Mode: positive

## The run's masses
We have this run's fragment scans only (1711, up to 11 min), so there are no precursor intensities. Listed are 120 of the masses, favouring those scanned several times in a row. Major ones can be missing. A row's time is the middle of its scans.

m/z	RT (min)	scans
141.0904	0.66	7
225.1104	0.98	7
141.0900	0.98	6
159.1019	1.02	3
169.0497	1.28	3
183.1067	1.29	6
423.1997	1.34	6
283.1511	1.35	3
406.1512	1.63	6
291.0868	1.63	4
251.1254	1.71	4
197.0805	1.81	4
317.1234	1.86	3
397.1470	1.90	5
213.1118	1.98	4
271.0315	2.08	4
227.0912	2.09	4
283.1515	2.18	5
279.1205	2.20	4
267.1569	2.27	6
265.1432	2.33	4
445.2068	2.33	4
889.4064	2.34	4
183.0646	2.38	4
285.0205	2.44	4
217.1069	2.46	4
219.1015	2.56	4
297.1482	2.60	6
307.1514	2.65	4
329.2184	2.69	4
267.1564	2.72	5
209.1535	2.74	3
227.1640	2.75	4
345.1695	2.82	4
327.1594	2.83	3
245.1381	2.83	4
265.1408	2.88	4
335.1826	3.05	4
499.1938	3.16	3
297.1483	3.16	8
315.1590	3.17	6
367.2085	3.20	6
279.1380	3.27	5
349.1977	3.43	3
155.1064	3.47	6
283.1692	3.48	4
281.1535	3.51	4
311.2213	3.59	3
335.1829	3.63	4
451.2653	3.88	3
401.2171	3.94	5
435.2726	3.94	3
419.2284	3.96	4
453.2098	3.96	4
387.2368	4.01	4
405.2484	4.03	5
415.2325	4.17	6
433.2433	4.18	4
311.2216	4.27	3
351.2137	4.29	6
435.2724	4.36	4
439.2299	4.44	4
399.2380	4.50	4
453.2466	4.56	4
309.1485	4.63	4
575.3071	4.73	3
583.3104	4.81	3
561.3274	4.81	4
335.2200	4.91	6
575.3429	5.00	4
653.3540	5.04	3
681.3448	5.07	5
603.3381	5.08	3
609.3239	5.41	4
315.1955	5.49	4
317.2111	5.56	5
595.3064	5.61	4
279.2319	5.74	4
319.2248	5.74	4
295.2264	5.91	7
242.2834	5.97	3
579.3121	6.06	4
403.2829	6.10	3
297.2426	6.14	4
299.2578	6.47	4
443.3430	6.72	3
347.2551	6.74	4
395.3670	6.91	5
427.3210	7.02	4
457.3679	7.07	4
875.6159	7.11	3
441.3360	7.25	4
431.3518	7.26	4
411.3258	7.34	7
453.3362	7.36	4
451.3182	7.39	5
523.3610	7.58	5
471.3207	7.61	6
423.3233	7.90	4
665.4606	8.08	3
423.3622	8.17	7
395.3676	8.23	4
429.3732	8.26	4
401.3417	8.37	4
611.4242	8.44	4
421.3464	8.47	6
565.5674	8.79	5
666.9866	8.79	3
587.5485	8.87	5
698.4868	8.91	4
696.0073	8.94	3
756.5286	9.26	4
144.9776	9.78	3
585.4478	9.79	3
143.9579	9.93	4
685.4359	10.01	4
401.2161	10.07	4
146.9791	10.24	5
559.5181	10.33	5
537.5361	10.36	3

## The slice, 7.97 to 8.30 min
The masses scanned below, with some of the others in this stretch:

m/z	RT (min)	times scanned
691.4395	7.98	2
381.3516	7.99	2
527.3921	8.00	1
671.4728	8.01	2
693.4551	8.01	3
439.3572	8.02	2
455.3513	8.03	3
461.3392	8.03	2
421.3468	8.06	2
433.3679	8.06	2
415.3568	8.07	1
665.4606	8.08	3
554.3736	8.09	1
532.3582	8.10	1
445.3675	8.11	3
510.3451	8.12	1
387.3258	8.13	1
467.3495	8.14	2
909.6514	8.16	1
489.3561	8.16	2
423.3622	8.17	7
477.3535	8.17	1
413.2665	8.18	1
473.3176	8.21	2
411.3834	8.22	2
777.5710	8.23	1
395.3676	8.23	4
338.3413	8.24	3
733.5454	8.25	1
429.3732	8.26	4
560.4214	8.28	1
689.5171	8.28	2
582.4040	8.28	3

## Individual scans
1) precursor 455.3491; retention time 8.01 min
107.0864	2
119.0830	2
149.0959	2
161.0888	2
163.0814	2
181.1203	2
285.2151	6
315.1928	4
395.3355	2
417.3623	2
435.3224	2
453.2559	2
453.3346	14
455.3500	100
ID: Ion formula C28H48NaO3+; adduct and structure open. This ion alone may not settle the call.

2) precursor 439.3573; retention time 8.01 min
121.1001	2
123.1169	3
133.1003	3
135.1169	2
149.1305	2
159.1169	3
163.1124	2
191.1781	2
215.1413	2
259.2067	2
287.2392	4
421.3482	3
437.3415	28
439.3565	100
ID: Ion formula C30H47O2+; adduct and structure open.

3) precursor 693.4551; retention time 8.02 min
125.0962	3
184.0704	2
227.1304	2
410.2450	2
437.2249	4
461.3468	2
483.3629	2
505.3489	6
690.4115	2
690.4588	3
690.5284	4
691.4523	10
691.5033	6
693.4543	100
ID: Ion formula C37H66NaO10+; adduct and structure open. A better scan would help confirm this.

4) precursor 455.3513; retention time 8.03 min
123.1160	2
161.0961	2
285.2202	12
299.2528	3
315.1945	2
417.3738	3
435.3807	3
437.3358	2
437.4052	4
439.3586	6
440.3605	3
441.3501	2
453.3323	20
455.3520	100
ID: Tentative composition C30H47O3+.

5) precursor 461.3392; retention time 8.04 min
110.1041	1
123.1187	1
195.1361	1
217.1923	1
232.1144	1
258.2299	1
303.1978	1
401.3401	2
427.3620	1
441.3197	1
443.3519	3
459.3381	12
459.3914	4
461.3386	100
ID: Ion formula C30H46NaO2+; adduct and structure open. This ion alone may not settle the call.

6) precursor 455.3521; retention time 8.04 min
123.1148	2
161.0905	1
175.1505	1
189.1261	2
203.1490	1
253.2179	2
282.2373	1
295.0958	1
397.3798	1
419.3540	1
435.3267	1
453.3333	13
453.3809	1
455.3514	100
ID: Ion formula C30H47O3+; adduct and structure open.

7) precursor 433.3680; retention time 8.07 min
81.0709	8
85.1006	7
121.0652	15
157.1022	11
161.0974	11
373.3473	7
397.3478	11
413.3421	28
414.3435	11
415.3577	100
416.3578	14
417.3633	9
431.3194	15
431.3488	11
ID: C28H49O3+; most likely C28H48O3 as [M+H]+. No structure assigned.
Peak assignments: m/z 85.1006 C6H13+ | m/z 121.0652 C8H9O+ | m/z 373.3473 C26H45O+ loss of C2H4O2 | m/z 415.3577 C28H47O2+ loss of H2O

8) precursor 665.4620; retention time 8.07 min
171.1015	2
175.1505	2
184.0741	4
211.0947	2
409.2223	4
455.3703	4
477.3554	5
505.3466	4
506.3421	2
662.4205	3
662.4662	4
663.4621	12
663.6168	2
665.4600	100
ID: Small ions: 171.1015 C9H15O3+.

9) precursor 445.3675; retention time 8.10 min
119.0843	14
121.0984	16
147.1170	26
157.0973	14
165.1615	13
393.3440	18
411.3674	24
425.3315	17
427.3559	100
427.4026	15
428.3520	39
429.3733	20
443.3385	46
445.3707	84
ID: Losses from the precursor: H2O to 427.3559. Small ions: 157.0973 C7H13N2O2+, 147.1170 C11H15+.

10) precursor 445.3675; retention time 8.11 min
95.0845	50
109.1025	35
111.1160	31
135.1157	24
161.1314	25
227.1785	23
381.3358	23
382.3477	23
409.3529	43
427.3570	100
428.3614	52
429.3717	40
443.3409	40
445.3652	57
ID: Ion formula C29H49O3+; adduct and structure open.

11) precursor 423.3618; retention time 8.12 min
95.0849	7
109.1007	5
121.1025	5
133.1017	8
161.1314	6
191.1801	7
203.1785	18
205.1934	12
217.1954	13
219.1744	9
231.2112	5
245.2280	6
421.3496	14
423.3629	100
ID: Ion formula C30H47O+; adduct and structure open.
Peak assignments: m/z 95.0849 C7H11+ | m/z 109.1007 C8H13+ | m/z 133.1017 C10H13+ | m/z 161.1314 C12H17+ | m/z 203.1785 C15H23+ | m/z 217.1954 C16H25+ | m/z 219.1744 C15H23O+ | m/z 231.2112 C17H27+ | m/z 423.3629 C30H47O+ (precursor)

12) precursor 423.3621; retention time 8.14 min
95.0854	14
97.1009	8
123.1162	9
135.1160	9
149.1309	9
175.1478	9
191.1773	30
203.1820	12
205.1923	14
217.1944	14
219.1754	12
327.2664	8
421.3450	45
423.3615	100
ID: Ion formula C30H47O+; adduct and structure open. A better scan would help confirm this.

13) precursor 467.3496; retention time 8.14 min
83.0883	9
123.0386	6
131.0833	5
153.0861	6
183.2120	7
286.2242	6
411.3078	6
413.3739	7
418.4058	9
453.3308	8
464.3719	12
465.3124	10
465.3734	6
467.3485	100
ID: Tentative composition C29H48NaO3+. This ion alone may not settle the call.

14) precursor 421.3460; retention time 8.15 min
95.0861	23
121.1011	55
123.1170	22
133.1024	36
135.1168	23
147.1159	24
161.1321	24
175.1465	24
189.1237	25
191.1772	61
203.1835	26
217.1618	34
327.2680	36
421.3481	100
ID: Ion formula C30H45O+; adduct and structure open.

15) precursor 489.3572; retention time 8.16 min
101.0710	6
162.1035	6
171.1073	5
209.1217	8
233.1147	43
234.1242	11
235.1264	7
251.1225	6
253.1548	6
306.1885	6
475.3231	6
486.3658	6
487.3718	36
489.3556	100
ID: Tentative composition C30H49O5+.

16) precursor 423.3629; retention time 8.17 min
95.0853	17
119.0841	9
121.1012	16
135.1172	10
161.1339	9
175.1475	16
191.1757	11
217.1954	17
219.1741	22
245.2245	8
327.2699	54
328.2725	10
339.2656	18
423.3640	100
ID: Small ions: 135.1172 C10H15+, 121.1012 C9H13+, 95.0853 C7H11+.

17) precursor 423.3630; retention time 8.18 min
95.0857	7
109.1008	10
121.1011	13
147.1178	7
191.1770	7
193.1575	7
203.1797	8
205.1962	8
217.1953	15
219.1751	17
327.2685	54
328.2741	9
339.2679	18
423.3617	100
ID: C30H47O+; most likely C30H46O as [M+H]+. No structure assigned.
Peak assignments: m/z 95.0857 C7H11+ | m/z 109.1008 C8H13+ | m/z 121.1011 C9H13+ | m/z 193.1575 C13H21O+ | m/z 203.1797 C15H23+ | m/z 217.1953 C16H25+ | m/z 327.2685 C23H35O+ loss of C7H12 | m/z 339.2679 C24H35O+ loss of C6H12 | m/z 423.3617 C30H47O+ (precursor)

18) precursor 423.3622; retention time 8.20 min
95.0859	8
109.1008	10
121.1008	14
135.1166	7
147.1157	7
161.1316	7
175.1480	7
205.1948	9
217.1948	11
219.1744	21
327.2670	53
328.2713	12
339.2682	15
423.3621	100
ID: C30H47O+; most likely C30H46O as [M+H]+. No structure assigned.
Peak assignments: m/z 95.0859 C7H11+ | m/z 109.1008 C8H13+ | m/z 121.1008 C9H13+ | m/z 135.1166 C10H15+ | m/z 147.1157 C11H15+ | m/z 161.1316 C12H17+ | m/z 175.1480 C13H19+ | m/z 205.1948 C15H25+ | m/z 217.1948 C16H25+ | m/z 219.1744 C15H23O+ | m/z 327.2670 C23H35O+ loss of C7H12 | m/z 339.2682 C24H35O+ loss of C6H12 | m/z 423.3621 C30H47O+ (precursor)

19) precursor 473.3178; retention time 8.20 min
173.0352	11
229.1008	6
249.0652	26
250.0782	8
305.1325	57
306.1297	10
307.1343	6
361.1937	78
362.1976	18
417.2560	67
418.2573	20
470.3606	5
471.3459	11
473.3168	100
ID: Tentative composition C31H41N2O2+. A better scan would help confirm this.

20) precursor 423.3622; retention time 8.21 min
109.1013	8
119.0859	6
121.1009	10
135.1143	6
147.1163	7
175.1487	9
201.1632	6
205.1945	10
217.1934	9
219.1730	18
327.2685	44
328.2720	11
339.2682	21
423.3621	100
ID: C30H47O+; most likely C30H46O as [M+H]+. No structure assigned.
Peak assignments: m/z 109.1013 C8H13+ | m/z 119.0859 C9H11+ | m/z 121.1009 C9H13+ | m/z 147.1163 C11H15+ | m/z 175.1487 C13H19+ | m/z 201.1632 C15H21+ | m/z 205.1945 C15H25+ | m/z 219.1730 C15H23O+ | m/z 327.2685 C23H35O+ loss of C7H12 | m/z 339.2682 C24H35O+ loss of C6H12 | m/z 423.3621 C30H47O+ (precursor)

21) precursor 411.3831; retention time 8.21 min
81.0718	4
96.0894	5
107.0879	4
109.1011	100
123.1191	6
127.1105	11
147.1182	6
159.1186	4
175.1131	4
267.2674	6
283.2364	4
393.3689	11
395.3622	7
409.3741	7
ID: Ion formula C26H51O3+; adduct and structure open.
Peak assignments: m/z 109.1011 C8H13+ | m/z 127.1105 C8H15O+ | m/z 267.2674 C18H35O+
Possible structures for C26H50O3 [M+H]+ (probability): octyl (Z,12R)-12-hydroxyoctadec-9-enoate, CCCCCCCCOC(=O)CCCCCCCC=CCC(O)CCCCCC 9% | 4-(oxolan-2-yl)butan-2-yl octadecanoate, CCCCCCCCCCCCCCCCCC(=O)OC(C)CCC1CCCO1 6% | other 85%

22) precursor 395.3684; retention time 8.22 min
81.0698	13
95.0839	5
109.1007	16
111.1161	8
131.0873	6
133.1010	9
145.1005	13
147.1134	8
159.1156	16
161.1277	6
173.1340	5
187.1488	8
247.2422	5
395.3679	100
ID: Ion formula C29H47+; adduct and structure open. A better scan would help confirm this.

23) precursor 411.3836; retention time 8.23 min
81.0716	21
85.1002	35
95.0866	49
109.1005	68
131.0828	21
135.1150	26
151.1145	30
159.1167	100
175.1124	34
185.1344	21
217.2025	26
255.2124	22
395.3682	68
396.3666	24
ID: Tentative composition C26H51O3+. Some main peaks are unassigned, so the spectrum may be mixed.

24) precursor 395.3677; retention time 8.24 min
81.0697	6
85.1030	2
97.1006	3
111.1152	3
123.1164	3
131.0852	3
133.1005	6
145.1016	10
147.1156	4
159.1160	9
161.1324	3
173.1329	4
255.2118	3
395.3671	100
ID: Tentative composition C29H47+.
Peak assignments: m/z 81.0697 C6H9+ | m/z 97.1006 C7H13+ | m/z 123.1164 C9H15+ | m/z 131.0852 C10H11+ | m/z 133.1005 C10H13+ | m/z 145.1016 C11H13+ | m/z 147.1156 C11H15+ | m/z 159.1160 C12H15+ | m/z 161.1324 C12H17+ | m/z 173.1329 C13H17+ | m/z 395.3671 C29H47+ (precursor)
Possible structures (probability): Ikshusterol, CCC(CCC(C)C1CCC2C3C(O)C=C4CC(O)CCC4(C)C3CCC12C)C(C)C as [M+H-2H2O]+ 19% | Stigmast-4-ene-3,6-diol, CCC(CCC(C)C1CCC2C3CC(O)C4=CC(O)CCC4(C)C3CCC12C)C(C)C as [M+H-2H2O]+ 4% | CCC(CCC(C)C1CCC2C3C=CC4=CC=CCC4(C)C3CCC12C)C(C)C as [M+H]+ 4% | other 73%

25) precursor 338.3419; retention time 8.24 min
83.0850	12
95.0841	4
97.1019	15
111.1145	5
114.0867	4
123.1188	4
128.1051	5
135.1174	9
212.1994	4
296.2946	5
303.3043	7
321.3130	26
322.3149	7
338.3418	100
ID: Ion formula C22H44NO+; adduct and structure open. A better scan would help confirm this.

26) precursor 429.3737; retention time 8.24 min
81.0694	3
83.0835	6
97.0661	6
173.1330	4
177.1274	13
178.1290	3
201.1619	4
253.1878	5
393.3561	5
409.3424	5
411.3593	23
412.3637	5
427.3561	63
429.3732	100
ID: Tentative composition C29H49O2+.

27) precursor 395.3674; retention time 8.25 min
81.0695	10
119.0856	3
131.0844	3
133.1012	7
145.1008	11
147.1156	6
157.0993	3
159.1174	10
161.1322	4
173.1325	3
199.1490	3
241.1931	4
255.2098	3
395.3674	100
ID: Tentative composition C29H47+. Class: Steroids and steroid derivatives.
Peak assignments: m/z 81.0695 C6H9+ | m/z 119.0856 C9H11+ | m/z 131.0844 C10H11+ | m/z 133.1012 C10H13+ | m/z 145.1008 C11H13+ | m/z 147.1156 C11H15+ | m/z 159.1174 C12H15+ | m/z 161.1322 C12H17+ | m/z 173.1325 C13H17+ | m/z 255.2098 C19H27+ | m/z 395.3674 C29H47+ (precursor)
Possible structures (probability): Ikshusterol, CCC(CCC(C)C1CCC2C3C(O)C=C4CC(O)CCC4(C)C3CCC12C)C(C)C as [M+H-2H2O]+ 19% | Stigmast-4-ene-3,6-diol, CCC(CCC(C)C1CCC2C3CC(O)C4=CC(O)CCC4(C)C3CCC12C)C(C)C as [M+H-2H2O]+ 4% | CCC(CCC(C)C1CCC2C3C=CC4=CC=CCC4(C)C3CCC12C)C(C)C as [M+H]+ 4% | other 73%

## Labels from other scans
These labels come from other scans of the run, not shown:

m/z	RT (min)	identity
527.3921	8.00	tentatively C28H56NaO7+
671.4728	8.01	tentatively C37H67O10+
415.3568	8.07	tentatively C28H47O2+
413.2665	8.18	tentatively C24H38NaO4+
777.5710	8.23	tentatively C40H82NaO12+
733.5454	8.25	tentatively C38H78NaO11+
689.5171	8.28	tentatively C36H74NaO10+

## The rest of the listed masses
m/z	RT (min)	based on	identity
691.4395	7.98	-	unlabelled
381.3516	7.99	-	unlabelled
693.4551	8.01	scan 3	probably C37H66NaO10+
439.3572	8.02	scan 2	probably C30H47O2+
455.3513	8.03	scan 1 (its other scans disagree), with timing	probably [M+Na]+ of the molecule that gives 433.3679 (C28H48O3)
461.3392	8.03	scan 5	probably C30H46NaO2+
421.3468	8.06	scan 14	probably C30H45O+
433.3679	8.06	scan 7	probably C28H48O3 [M+H]+
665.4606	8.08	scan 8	unlabelled
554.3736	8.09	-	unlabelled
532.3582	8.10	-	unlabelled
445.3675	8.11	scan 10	probably C29H49O3+
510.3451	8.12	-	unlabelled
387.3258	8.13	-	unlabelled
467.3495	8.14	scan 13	tentatively C29H48NaO3+
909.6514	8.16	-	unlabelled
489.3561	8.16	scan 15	tentatively C30H49O5+
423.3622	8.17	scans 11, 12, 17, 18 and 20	probably C30H46O [M+H]+
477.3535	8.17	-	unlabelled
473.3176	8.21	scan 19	tentatively C31H41N2O2+
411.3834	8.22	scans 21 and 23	C26H51O3+
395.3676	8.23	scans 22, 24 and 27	probably C29H47+
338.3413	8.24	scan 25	probably C22H44NO+
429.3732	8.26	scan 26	tentatively C29H49O2+
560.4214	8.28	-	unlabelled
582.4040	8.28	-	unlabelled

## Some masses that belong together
- At 8.06 min, 2 masses probably come from one molecule, C28H48O3: 433.3679 [M+H]+ and 455.3513 [M+Na]+.